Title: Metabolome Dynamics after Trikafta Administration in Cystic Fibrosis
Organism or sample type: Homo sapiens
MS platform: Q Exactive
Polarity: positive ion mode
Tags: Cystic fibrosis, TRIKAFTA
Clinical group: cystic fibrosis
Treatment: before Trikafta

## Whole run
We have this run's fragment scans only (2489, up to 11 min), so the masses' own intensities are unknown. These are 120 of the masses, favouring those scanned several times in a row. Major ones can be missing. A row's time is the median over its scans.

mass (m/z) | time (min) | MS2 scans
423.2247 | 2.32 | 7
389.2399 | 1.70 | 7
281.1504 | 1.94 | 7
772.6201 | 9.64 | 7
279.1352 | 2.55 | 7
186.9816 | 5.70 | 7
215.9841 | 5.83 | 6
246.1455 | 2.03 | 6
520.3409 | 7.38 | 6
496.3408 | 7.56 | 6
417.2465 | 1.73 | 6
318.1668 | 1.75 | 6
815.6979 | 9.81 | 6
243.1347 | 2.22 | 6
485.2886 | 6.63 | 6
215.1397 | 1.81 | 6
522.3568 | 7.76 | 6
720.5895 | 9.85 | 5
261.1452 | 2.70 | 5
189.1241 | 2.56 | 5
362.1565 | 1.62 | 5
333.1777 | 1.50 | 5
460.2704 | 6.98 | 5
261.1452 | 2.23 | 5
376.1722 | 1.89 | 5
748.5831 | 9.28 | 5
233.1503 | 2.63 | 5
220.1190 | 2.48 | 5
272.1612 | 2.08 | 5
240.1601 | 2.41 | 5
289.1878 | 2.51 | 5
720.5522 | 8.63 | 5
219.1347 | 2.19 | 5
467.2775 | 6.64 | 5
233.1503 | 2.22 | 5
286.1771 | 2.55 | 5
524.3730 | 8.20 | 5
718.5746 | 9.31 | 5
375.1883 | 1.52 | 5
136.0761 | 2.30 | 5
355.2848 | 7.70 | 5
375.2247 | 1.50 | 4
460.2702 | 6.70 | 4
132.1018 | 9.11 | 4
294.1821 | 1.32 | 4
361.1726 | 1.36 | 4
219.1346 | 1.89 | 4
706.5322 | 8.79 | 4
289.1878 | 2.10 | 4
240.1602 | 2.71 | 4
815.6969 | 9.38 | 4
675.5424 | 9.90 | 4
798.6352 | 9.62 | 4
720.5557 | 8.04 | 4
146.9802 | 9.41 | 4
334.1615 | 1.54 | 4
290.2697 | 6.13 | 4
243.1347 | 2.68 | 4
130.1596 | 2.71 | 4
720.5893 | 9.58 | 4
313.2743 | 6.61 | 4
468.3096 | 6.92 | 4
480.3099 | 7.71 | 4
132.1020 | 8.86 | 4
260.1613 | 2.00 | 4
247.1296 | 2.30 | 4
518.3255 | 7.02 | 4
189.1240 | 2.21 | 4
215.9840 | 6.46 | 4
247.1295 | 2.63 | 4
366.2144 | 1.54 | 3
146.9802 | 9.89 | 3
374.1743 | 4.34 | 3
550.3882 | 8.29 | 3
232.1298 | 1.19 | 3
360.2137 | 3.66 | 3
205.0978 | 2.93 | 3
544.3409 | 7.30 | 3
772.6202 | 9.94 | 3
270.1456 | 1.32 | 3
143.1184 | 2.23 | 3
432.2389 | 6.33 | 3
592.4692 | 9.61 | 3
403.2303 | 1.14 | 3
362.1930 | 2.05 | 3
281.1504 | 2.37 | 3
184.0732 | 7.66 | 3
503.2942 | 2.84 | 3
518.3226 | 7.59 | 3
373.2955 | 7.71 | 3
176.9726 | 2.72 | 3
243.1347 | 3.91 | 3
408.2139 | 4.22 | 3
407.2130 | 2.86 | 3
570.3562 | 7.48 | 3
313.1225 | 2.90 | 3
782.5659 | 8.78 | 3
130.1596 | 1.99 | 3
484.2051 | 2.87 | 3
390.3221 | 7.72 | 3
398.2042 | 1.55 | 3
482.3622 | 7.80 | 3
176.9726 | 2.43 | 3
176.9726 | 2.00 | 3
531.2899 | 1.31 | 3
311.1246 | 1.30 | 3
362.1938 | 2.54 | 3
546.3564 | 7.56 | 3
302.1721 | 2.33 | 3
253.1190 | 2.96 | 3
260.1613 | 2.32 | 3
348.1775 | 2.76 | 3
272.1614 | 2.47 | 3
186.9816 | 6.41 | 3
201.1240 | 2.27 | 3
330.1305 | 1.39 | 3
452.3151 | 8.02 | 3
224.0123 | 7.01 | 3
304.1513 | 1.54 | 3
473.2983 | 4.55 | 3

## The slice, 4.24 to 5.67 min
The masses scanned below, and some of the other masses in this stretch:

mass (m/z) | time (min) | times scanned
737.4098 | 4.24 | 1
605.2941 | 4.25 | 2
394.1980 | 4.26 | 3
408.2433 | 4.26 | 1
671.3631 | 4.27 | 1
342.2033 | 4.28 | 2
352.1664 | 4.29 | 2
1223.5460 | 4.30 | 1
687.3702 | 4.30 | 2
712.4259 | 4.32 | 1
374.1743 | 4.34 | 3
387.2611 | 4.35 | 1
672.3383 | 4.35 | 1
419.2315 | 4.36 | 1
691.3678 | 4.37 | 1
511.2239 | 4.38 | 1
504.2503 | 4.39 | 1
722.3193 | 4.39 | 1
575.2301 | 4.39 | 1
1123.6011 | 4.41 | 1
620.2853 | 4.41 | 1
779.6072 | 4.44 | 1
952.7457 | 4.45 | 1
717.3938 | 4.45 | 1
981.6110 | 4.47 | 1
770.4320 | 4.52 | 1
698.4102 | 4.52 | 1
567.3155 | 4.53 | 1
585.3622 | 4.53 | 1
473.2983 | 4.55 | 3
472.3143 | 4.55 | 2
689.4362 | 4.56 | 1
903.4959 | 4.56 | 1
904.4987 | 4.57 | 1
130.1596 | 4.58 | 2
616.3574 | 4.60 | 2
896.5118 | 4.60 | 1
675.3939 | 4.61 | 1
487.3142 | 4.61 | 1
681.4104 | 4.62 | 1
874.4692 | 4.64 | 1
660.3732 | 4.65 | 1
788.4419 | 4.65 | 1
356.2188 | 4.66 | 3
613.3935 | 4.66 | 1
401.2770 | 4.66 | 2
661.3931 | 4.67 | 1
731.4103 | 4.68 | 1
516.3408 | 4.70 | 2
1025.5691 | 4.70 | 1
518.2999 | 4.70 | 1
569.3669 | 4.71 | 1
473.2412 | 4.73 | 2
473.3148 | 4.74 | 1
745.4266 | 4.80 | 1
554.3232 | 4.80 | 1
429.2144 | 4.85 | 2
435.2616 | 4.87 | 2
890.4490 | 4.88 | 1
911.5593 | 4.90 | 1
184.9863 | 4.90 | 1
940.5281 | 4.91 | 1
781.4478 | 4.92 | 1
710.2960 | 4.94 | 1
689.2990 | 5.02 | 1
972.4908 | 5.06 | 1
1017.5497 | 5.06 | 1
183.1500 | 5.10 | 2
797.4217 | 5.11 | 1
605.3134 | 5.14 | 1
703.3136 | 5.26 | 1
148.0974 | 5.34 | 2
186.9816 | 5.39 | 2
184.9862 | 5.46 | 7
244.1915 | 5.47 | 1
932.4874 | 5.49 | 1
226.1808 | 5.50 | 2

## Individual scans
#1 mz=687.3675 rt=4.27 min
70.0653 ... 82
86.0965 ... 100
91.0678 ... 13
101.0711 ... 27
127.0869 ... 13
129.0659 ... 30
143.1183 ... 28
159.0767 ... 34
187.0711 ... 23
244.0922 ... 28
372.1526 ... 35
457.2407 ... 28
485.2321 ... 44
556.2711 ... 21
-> Low-mass fragments fit 159.0767 C6H11N2O3+, 143.1183 C7H15N2O+, 129.0659 C5H9N2O2+, 127.0869 C6H11N2O+, 101.0711 C4H9N2O+, 86.0965 C5H12N+, 70.0653 C4H8N+. Often a marker: 86.0965 (leucine or isoleucine immonium), 70.0653 (proline immonium); isomers are possible.

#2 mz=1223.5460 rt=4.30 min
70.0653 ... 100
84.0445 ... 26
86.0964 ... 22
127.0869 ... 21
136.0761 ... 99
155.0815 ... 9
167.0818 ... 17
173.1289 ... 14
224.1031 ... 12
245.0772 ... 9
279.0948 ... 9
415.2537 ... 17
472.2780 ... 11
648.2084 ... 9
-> Low-mass fragments fit 173.1289 C8H17N2O2+, 167.0818 C8H11N2O2+, 136.0761 C8H10NO+, 127.0869 C6H11N2O+, 86.0964 C5H12N+, 84.0445 C4H6NO+, 70.0653 C4H8N+. Often a marker: 136.0761 (tyrosine immonium), 86.0964 (leucine or isoleucine immonium), 84.0445 (glutamate or glutamine fragment); isomers are possible.

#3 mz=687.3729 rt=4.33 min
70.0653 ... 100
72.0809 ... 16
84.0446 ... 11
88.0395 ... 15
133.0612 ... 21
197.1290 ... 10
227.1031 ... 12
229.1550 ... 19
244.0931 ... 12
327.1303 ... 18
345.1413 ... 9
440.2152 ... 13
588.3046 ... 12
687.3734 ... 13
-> Ion C34H51N6O9+, likely [M+H]+ of C34H50N6O9; structure open. (p = 0.87). Likely class: Polypeptides. A better scan would help confirm this.
Assigned peaks:
  70.0653 C4H8N+
  72.0809 C4H10N+
  84.0446 C4H6NO+
  88.0395 C3H6NO2+
  133.0612 C4H9N2O3+
  197.1290 C10H17N2O2+
  227.1031 C10H15N2O4+
  229.1550 C11H21N2O3+
  244.0931 C9H14N3O5+
  327.1303 C13H19N4O6+
  345.1413 C13H21N4O7+
  440.2152 C19H30N5O7+
  588.3046 C29H42N5O8+ loss of C5H9NO
  687.3734 precursor

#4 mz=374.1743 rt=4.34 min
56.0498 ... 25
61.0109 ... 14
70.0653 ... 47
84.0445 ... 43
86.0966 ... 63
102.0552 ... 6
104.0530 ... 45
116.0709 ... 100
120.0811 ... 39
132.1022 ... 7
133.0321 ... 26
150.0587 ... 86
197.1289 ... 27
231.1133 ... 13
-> Tentative composition C16H28N3O5S+. A better scan would help confirm this. (p = 0.88).
Assigned peaks:
  56.0498 C3H6N+
  61.0109 C2H5S+
  70.0653 C4H8N+
  84.0445 C4H6NO+
  86.0966 C5H12N+
  102.0552 C4H8NO2+
  104.0530 C4H10NS+
  116.0709 C5H10NO2+
  120.0811 C8H10N+
  132.1022 C6H14NO2+
  133.0321 C5H9O2S+
  150.0587 C5H12NO2S+
  197.1289 C10H17N2O2+
  231.1133 C13H15N2O2+

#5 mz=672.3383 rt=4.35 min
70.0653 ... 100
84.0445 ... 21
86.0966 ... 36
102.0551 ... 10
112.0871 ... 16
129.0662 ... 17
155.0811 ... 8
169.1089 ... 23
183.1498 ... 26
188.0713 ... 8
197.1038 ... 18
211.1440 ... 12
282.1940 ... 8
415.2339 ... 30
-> Ion C32H46N7O9+, likely [M+H]+ of C32H45N7O9; structure open. (p = 0.92). Likely class: Polypeptides.
Assigned peaks:
  70.0653 C4H8N+
  84.0445 C4H6NO+
  86.0966 C5H12N+
  102.0551 C4H8NO2+
  112.0871 C5H10N3+
  129.0662 C5H9N2O2+
  155.0811 C7H11N2O2+
  169.1089 C7H13N4O+
  183.1498 C10H19N2O+
  188.0713 C11H10NO2+
  197.1038 C8H13N4O2+
  211.1440 C11H19N2O2+
  282.1940 C13H24N5O2+

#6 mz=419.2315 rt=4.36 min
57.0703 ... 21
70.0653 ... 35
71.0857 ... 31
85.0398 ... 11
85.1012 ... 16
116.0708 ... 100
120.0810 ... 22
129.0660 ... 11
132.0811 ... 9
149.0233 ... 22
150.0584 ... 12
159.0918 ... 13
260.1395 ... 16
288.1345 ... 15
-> Ion C21H31N4O5+, likely [M+H]+ of C21H30N4O5; structure open. A better scan would help confirm this. (p = 0.73).
Assigned peaks:
  57.0703 C4H9+
  70.0653 C4H8N+
  71.0857 C5H11+
  85.0398 C3H5N2O+
  85.1012 C6H13+
  116.0708 C5H10NO2+
  120.0810 C8H10N+
  129.0660 C5H9N2O2+
  132.0811 C9H10N+
  149.0233 C8H5O3+
  159.0918 C10H11N2+
  260.1395 C14H18N3O2+
  288.1345 C15H18N3O3+

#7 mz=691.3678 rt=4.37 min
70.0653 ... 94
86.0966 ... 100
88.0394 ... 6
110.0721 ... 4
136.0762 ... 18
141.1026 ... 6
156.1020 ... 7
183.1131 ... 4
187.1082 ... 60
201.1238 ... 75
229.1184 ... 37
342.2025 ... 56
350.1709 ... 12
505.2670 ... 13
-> Ion C33H51N6O10+, likely [M+H]+ of C33H50N6O10; structure open. (p = 1.00). Likely class: Polypeptides.
Assigned peaks:
  70.0653 C4H8N+
  86.0966 C5H12N+
  88.0394 C3H6NO2+
  136.0762 C8H10NO+
  141.1026 C7H13N2O+
  156.1020 C8H14NO2+
  187.1082 C8H15N2O3+
  201.1238 C9H17N2O3+
  229.1184 C10H17N2O4+
  342.2025 C16H28N3O5+
  350.1709 C17H24N3O5+
  505.2670 C25H37N4O7+

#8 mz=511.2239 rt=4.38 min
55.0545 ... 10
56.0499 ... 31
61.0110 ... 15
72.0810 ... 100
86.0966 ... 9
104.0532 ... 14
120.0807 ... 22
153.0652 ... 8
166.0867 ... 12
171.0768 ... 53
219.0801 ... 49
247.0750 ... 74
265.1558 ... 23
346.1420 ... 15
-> Ion C23H35N4O7S+, likely [M+H]+ of C23H34N4O7S; structure open. (p = 0.99).
Assigned peaks:
  55.0545 C4H7+
  56.0499 C3H6N+
  61.0110 C2H5S+
  72.0810 C4H10N+
  86.0966 C5H12N+
  104.0532 C4H10NS+
  120.0807 C8H10N+
  166.0867 C9H12NO2+
  171.0768 C7H11N2O3+
  265.1558 C14H21N2O3+
Ranked candidates for C23H34N4O7S [M+H]+:
  0.18 CSCCC(NC(=O)C(N)CC(=O)O)C(=O)NC(C(=O)NC(Cc1ccccc1)C(=O)O)C(C)C (in silico)
  0.82 not listed

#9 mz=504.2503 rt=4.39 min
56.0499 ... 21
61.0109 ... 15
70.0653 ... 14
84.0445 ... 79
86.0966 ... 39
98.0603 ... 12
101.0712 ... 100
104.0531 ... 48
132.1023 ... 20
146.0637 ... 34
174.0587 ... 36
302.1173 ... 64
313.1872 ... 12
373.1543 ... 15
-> Ion C21H38N5O7S+, likely [M+H]+ of C21H37N5O7S; structure open. (p = 0.99). Likely class: Carboxylic acids and derivatives.
Assigned peaks:
  56.0499 C3H6N+
  61.0109 C2H5S+
  70.0653 C4H8N+
  84.0445 C4H6NO+
  86.0966 C5H12N+
  98.0603 C5H8NO+
  101.0712 C4H9N2O+
  104.0531 C4H10NS+
  132.1023 C6H14NO2+
  146.0637 C6H12NOS+
  174.0587 C7H12NO2S+
  302.1173 C12H20N3O4S+
  313.1872 C14H25N4O4+
  373.1543 C15H25N4O5S+
Ranked candidates for C21H37N5O7S [M+H]+:
  0.07 CSCCC(NC(C)=O)C(=O)NC(CCC(N)=O)C(=O)NC(C)C(=O)NC(CC(C)C)C(=O)O (in silico)
  0.03 CCC(C)C(NC(=O)C(C)NC(=O)C(CCC(N)=O)NC(=O)C(CCSC)NC(C)=O)C(=O)O (in silico)
  0.90 not listed

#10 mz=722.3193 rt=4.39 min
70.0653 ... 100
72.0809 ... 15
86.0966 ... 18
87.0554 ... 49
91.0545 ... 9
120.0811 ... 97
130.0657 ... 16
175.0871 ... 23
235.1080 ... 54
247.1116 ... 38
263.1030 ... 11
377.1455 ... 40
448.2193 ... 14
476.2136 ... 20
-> Low-mass fragments fit 130.0657 C9H8N+, 120.0811 C8H10N+, 91.0545 C7H7+, 87.0554 C3H7N2O+, 86.0966 C5H12N+, 72.0809 C4H10N+, 70.0653 C4H8N+. Often a marker: 130.0657 (indole methylene), 120.0811 (phenylalanine immonium), 86.0966 (leucine or isoleucine immonium); isomers are possible.

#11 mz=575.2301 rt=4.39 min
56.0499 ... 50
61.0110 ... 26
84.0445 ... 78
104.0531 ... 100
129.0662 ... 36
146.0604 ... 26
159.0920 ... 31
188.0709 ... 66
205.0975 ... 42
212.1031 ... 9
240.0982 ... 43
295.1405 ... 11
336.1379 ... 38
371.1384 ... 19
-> Ion C26H35N6O7S+, likely [M+H]+ of C26H34N6O7S; structure open. (p = 1.00). Likely class: Polypeptides.
Assigned peaks:
  56.0499 C3H6N+
  61.0110 C2H5S+
  84.0445 C4H6NO+
  104.0531 C4H10NS+
  129.0662 C5H9N2O2+
  146.0604 C9H8NO+
  159.0920 C10H11N2+
  188.0709 C11H10NO2+
  205.0975 C11H13N2O2+
  212.1031 C9H14N3O3+
  240.0982 C10H14N3O4+
  295.1405 C13H19N4O4+
Ranked candidates for C26H34N6O7S [M+H]+:
  0.23 CSCCC(NC(=O)C(CCC(N)=O)NC(=O)C1CCC(=O)N1)C(=O)NC(Cc1c[nH]c2ccccc12)C(=O)O (in silico)
  0.77 not listed

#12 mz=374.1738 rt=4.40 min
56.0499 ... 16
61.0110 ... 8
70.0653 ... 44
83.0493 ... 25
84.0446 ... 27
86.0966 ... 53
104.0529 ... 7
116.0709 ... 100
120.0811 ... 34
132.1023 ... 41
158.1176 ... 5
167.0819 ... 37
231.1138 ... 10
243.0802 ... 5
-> Tentative composition C19H24N3O5+. A better scan would help confirm this. (p = 0.85).
Assigned peaks:
  56.0499 C3H6N+
  70.0653 C4H8N+
  83.0493 C5H7O+
  84.0446 C4H6NO+
  86.0966 C5H12N+
  116.0709 C5H10NO2+
  120.0811 C8H10N+
  132.1023 C6H14NO2+
  158.1176 C8H16NO2+
  167.0819 C8H11N2O2+
  231.1138 C13H15N2O2+
  243.0802 C18H11O+
Ranked candidates:
  0.43 O=C1CCC(C(=O)NC(Cc2ccccc2)C(=O)N2CCCC2C(=O)O)N1 as [M+H]+
  0.05 Glu-Phe-Pro, NC(CCC(=O)O)C(=O)NC(Cc1ccccc1)C(=O)N1CCCC1C(=O)O as [M+H-H2O]+
  0.52 not listed

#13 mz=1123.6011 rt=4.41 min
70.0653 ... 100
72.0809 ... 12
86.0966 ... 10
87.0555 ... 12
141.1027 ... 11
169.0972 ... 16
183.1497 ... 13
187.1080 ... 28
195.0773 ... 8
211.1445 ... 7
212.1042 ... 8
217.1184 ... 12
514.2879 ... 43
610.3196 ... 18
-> Low-mass fragments fit 141.1027 C7H13N2O+, 87.0555 C3H7N2O+, 86.0966 C5H12N+, 72.0809 C4H10N+, 70.0653 C4H8N+. Often a marker: 70.0653 (proline immonium); isomers are possible.

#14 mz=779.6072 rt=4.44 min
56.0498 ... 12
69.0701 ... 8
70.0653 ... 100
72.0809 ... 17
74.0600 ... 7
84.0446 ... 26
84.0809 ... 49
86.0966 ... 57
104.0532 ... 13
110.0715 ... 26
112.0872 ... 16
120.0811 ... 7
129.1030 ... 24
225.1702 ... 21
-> Low-mass fragments fit 129.1030 C6H13N2O+, 120.0811 C8H10N+, 112.0872 C5H10N3+, 110.0715 C5H8N3+, 86.0966 C5H12N+, 84.0809 C5H10N+, 84.0446 C4H6NO+, 74.0600 C3H8NO+, 72.0809 C4H10N+, 70.0653 C4H8N+, 69.0701 C5H9+, 56.0498 C3H6N+. Often a marker: 110.0715 (histidine immonium), 86.0966 (leucine or isoleucine immonium), 84.0809 (lysine or pipecolate immonium); isomers are possible.

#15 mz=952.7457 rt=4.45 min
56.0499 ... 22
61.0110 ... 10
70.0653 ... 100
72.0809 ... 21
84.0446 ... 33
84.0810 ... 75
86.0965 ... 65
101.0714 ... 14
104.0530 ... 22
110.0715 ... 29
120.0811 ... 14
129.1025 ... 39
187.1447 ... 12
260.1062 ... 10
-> Low-mass fragments fit 129.1025 C6H13N2O+, 120.0811 C8H10N+, 110.0715 C5H8N3+, 101.0714 C4H9N2O+, 86.0965 C5H12N+, 84.0810 C5H10N+, 84.0446 C4H6NO+, 72.0809 C4H10N+, 70.0653 C4H8N+, 56.0499 C3H6N+. Often a marker: 110.0715 (histidine immonium), 86.0965 (leucine or isoleucine immonium), 84.0810 (lysine or pipecolate immonium); isomers are possible.

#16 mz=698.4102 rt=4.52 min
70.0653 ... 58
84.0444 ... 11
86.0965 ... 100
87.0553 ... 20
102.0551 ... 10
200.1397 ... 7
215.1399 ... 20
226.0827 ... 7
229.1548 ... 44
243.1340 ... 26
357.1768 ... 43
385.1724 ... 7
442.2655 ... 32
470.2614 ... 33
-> Tentative composition C32H56N7O10+. (p = 0.74).
Assigned peaks:
  70.0653 C4H8N+
  84.0444 C4H6NO+
  86.0965 C5H12N+
  87.0553 C3H7N2O+
  102.0551 C4H8NO2+
  200.1397 C9H18N3O2+
  215.1399 C10H19N2O3+
  226.0827 C9H12N3O4+
  229.1548 C11H21N2O3+
  243.1340 C11H19N2O4+
  385.1724 C16H25N4O7+
  470.2614 C21H36N5O7+
Ranked candidates for C32H55N7O10 [M+H]+:
  0.10 CCC(C)C(N)C(=O)NC(C(=O)N1CCCC1C(=O)NC(CC(C)C)C(=O)NC(CCC(=O)O)C(=O)NC(CC(N)=O)C(=O)O)C(C)CC
  0.08 CCC(C)C(NC(=O)C(CC(=O)O)NC(=O)C(CCC(N)=O)NC(=O)C(N)CC(C)C)C(=O)N1CCCC1C(=O)NC(CC(C)C)C(=O)O (in silico)
  0.82 not listed

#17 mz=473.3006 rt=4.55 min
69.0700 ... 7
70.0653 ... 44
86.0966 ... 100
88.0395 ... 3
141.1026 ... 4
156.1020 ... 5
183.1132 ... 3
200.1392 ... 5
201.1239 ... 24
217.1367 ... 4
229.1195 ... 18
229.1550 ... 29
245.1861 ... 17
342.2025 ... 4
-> Tentative composition C22H41N4O7+. A better scan would help confirm this. (p = 0.64).
Assigned peaks:
  69.0700 C5H9+
  70.0653 C4H8N+
  86.0966 C5H12N+
  156.1020 C8H14NO2+
  200.1392 C9H18N3O2+
  201.1239 C9H17N2O3+
  229.1195 C10H17N2O4+
  229.1550 C11H21N2O3+
  245.1861 C12H25N2O3+
  342.2025 C16H28N3O5+

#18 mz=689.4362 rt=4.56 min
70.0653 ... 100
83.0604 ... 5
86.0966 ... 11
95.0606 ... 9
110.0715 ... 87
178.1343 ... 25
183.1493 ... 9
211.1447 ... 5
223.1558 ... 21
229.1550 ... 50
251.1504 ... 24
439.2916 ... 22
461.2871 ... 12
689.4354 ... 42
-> Tentative composition C34H57N8O7+. This spectrum alone may not be enough to confirm it. (p = 0.55).
Assigned peaks:
  70.0653 C4H8N+
  83.0604 C4H7N2+
  86.0966 C5H12N+
  95.0606 C5H7N2+
  110.0715 C5H8N3+
  178.1343 C10H16N3+
  183.1493 C10H19N2O+
  211.1447 C11H19N2O2+
  223.1558 C11H19N4O+
  229.1550 C11H21N2O3+
  439.2916 C22H39N4O5+
  461.2871 C23H37N6O4+
  689.4354 precursor
Ranked candidates for C34H56N8O7 [M+H]+:
  0.28 CC(C)CC(N)C(=O)NC(Cc1cnc[nH]1)C(=O)NC(CC(C)C)C(=O)N1CCCC1C(=O)NC(CC(C)C)C(=O)N1CCCC1C(=O)O
  0.72 not listed

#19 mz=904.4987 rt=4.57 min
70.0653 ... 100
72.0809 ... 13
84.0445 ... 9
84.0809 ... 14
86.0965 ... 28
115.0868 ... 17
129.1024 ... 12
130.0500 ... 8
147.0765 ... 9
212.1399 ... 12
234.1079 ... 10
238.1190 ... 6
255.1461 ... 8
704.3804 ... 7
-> Low-mass fragments fit 147.0765 C5H11N2O3+, 130.0500 C5H8NO3+, 129.1024 C6H13N2O+, 115.0868 C5H11N2O+, 86.0965 C5H12N+, 84.0809 C5H10N+, 84.0445 C4H6NO+, 72.0809 C4H10N+, 70.0653 C4H8N+. Often a marker: 86.0965 (leucine or isoleucine immonium), 70.0653 (proline immonium); isomers are possible.

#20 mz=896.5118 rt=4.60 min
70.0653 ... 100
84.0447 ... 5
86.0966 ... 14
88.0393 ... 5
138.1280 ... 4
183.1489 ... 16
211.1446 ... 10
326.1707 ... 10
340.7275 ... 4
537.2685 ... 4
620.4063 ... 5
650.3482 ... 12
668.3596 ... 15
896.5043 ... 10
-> Low-mass fragments fit 88.0393 C3H6NO2+, 86.0966 C5H12N+, 84.0447 C4H6NO+, 70.0653 C4H8N+. Often a marker: 70.0653 (proline immonium); isomers are possible.

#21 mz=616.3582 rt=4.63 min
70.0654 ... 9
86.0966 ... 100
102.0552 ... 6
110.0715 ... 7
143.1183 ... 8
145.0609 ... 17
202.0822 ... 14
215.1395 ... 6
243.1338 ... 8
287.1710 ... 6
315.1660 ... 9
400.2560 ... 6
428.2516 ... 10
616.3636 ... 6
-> Ion C28H50N5O10+, likely [M+H]+ of C28H49N5O10; structure open. A better scan would help confirm this. (p = 0.89).
Assigned peaks:
  70.0654 C4H8N+
  86.0966 C5H12N+
  102.0552 C4H8NO2+
  110.0715 C5H8N3+
  143.1183 C7H15N2O+
  145.0609 C5H9N2O3+
  202.0822 C7H12N3O4+
  215.1395 C10H19N2O3+
  243.1338 C11H19N2O4+
  287.1710 C12H23N4O4+
  616.3636 precursor

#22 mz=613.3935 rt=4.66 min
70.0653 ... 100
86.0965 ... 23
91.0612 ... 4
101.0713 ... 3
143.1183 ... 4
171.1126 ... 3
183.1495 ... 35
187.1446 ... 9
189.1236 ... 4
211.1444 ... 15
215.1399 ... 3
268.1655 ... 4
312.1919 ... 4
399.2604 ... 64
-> [M+H]+ of C29H52N6O8; a weak lead is CCC(C)C(NC(=O)C(NC(=O)C1CCCN1C(=O)C(NC(=O)CNC(=O)C(N)C(C)O)C(C)CC)C(C)CC)C(=O)O or something close to it. (p = 0.52). Likely class: Polypeptides.
Assigned peaks:
  70.0653 C4H8N+
  86.0965 C5H12N+
  183.1495 C10H19N2O+
  187.1446 C9H19N2O2+
  211.1444 C11H19N2O2+
  268.1655 C13H22N3O3+
  312.1919 C15H26N3O4+
  399.2604 C19H35N4O5+

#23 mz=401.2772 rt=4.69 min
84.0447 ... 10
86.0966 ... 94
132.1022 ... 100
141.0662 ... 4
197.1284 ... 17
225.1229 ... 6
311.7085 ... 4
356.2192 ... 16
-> Candidate ion formulas, none certain: C19H37N4O5+ 0.66. The first would be C19H36N4O5 as [M+H]+. If C19H37N4O5+: assigned ions: 356.2192 C17H30N3O5+, 225.1229 C11H17N2O3+, 197.1284 C10H17N2O2+, 132.1022 C6H14NO2+, 86.0966 C5H12N+, 84.0447 C4H6NO+. Precursor loses C2H7N to 356.2192.

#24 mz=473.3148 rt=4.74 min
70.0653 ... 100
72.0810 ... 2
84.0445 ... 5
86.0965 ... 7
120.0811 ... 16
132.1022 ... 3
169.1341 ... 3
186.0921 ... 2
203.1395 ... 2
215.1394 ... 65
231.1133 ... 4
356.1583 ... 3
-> Candidate ion formulas, none certain: C24H46N2O5P+ 0.10. Low-mass fragments fit 120.0811 C8H10N+, 86.0965 C5H12N+, 84.0445 C4H6NO+, 70.0653 C4H8N+. Often a marker: 120.0811 (phenylalanine immonium), 70.0653 (proline immonium); isomers are possible.

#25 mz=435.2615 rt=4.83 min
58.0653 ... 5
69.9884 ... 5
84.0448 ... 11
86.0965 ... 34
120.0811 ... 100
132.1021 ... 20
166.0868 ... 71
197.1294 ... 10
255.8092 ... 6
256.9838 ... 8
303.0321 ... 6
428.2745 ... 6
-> Ion C22H35N4O5+, likely [M+H]+ of C22H34N4O5; structure open. (p = 0.80). Likely class: Polypeptides.
Assigned peaks:
  58.0653 C3H8N+
  84.0448 C4H6NO+
  86.0965 C5H12N+
  120.0811 C8H10N+
  132.1021 C6H14NO2+
  166.0868 C9H12NO2+
  197.1294 C10H17N2O2+

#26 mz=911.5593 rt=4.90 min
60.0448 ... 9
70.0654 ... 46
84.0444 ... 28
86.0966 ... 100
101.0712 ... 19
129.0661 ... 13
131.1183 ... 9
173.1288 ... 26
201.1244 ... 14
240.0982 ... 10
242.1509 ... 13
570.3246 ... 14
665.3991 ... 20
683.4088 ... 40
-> Low-mass fragments fit 173.1288 C8H17N2O2+, 131.1183 C6H15N2O+, 129.0661 C5H9N2O2+, 101.0712 C4H9N2O+, 86.0966 C5H12N+, 84.0444 C4H6NO+, 70.0654 C4H8N+, 60.0448 C2H6NO+. Often a marker: 86.0966 (leucine or isoleucine immonium), 84.0444 (glutamate or glutamine fragment), 70.0654 (proline immonium); isomers are possible.

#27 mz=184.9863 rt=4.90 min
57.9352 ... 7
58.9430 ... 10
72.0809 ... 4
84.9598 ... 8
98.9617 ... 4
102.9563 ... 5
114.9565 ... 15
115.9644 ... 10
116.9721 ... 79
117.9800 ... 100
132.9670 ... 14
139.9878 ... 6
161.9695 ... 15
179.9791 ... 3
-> Likely inorganic or metal-containing ion. (p = 0.80)

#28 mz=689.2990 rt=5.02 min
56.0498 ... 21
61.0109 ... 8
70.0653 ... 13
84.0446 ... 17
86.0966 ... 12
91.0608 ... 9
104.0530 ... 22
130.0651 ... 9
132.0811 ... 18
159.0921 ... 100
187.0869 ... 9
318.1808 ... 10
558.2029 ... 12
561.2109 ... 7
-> Low-mass fragments fit 159.0921 C10H11N2+, 132.0811 C9H10N+, 130.0651 C9H8N+, 86.0966 C5H12N+, 84.0446 C4H6NO+, 70.0653 C4H8N+, 56.0498 C3H6N+. Often a marker: 159.0921 (tryptophan immonium), 84.0446 (glutamate or glutamine fragment); isomers are possible.

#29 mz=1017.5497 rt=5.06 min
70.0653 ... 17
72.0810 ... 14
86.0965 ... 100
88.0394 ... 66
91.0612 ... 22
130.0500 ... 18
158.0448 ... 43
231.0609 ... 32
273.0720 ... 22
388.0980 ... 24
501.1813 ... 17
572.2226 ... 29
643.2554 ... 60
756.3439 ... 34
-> Low-mass fragments fit 130.0500 C5H8NO3+, 88.0394 C3H6NO2+, 86.0965 C5H12N+, 72.0810 C4H10N+, 70.0653 C4H8N+. Often a marker: 86.0965 (leucine or isoleucine immonium), 70.0653 (proline immonium); isomers are possible.

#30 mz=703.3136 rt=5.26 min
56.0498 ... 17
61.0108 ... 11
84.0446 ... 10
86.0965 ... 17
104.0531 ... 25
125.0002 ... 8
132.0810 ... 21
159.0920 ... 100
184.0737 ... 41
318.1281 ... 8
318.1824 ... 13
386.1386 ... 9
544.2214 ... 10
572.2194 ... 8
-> Candidate ion formulas, none certain: C39H45F2N4O4S+ 0.83. The first would be C39H44F2N4O4S as [M+H]+. If C39H45F2N4O4S+: fragment formulas: 159.0920 C10H11N2+, 132.0810 C9H10N+, 104.0531 C4H10NS+, 86.0965 C5H12N+, 84.0446 C4H6NO+, 61.0108 C2H5S+, 56.0498 C3H6N+.

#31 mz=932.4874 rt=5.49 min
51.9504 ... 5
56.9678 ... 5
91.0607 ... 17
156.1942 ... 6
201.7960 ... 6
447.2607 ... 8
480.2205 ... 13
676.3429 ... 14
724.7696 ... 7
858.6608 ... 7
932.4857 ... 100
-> Ion C45H67N9NaO11+, likely [M+Na]+ of C45H67N9O11; structure open. (p = 0.86) Likely class: Polypeptides. This ion alone may not settle the call.

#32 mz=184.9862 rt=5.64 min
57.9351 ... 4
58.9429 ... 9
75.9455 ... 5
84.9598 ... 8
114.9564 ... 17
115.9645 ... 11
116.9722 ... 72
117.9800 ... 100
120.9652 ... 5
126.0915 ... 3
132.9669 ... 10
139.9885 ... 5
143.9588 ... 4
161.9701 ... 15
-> Likely inorganic or metal-containing ion. (p = 0.80)

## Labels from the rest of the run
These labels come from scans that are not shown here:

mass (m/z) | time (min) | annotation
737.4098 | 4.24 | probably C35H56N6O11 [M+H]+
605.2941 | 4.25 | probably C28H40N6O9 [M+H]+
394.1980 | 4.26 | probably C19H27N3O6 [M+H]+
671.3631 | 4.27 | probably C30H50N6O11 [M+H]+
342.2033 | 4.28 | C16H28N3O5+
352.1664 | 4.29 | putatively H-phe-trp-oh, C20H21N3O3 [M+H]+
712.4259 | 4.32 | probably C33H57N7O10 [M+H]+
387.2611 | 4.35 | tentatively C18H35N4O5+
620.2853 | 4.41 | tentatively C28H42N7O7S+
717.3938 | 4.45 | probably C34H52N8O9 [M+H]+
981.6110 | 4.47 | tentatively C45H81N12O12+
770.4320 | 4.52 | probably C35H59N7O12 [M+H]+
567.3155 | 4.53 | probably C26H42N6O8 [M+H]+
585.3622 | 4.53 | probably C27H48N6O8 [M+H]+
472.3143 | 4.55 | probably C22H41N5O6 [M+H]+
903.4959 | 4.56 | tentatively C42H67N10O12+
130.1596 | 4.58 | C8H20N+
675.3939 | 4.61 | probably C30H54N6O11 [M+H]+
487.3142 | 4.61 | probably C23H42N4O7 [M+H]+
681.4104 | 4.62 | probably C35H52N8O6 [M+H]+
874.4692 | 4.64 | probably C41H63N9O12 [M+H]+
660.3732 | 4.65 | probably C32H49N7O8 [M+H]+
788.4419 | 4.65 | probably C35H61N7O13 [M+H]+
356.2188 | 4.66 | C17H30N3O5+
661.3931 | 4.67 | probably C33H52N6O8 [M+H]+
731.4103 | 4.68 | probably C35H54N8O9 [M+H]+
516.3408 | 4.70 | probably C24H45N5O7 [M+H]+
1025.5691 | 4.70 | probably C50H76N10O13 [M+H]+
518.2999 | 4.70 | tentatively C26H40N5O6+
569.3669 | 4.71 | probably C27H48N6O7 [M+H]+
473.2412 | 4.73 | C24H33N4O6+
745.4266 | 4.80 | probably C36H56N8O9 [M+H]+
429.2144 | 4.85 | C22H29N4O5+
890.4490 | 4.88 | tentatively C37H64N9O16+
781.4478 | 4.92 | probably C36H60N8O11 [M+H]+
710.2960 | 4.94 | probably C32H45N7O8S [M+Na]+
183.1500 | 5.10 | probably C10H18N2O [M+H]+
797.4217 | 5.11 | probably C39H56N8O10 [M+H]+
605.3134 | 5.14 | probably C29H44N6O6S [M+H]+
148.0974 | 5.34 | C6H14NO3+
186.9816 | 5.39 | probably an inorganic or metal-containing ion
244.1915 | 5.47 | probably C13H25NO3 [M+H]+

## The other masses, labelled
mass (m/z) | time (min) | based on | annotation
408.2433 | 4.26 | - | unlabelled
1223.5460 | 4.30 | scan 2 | unlabelled
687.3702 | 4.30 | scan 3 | probably C34H50N6O9 [M+H]+
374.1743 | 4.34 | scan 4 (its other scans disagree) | tentatively C16H28N3O5S+
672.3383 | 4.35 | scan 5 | probably C32H45N7O9 [M+H]+
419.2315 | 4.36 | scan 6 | probably C21H30N4O5 [M+H]+
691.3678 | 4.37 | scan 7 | probably C33H50N6O10 [M+H]+
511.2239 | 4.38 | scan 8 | probably C23H34N4O7S [M+H]+
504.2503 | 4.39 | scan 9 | probably C21H37N5O7S [M+H]+
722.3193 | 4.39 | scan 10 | unlabelled
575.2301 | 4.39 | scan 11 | probably C26H34N6O7S [M+H]+
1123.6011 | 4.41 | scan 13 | unlabelled
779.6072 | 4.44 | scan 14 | unlabelled
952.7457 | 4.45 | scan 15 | unlabelled
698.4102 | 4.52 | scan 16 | tentatively C32H56N7O10+
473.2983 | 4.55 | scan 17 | tentatively C22H41N4O7+
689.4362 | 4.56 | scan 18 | tentatively C34H57N8O7+
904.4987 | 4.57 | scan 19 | unlabelled
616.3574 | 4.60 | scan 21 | probably C28H49N5O10 [M+H]+
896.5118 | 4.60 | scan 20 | unlabelled
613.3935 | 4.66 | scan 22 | tentatively CCC(C)C(NC(=O)C(NC(=O)C1CCCN1C(=O)C(NC(=O)CNC(=O)C(N)C(C)O)C(C)CC)C(C)CC)C(=O)O or an isomer, C29H52N6O8 [M+H]+
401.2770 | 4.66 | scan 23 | unlabelled
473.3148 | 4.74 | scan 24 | unlabelled
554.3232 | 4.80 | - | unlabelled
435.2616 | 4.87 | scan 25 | probably C22H34N4O5 [M+H]+
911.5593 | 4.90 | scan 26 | unlabelled
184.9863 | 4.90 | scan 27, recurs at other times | probably an inorganic or metal-containing ion (perhaps background, or a peak's tail)
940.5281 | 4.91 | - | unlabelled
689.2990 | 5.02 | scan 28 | unlabelled
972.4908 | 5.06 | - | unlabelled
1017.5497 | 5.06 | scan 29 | unlabelled
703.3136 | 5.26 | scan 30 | unlabelled
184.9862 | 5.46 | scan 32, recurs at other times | probably an inorganic or metal-containing ion (perhaps background, or a peak's tail)
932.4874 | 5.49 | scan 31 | probably C45H67N9O11 [M+Na]+
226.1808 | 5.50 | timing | probably [M+H-H2O]+ of the molecule that gives 244.1915 (C13H25NO3)

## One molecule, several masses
- At 5.47 min, 2 masses probably come from one molecule, C13H25NO3: 244.1915 [M+H]+ and 226.1808 [M+H-H2O]+.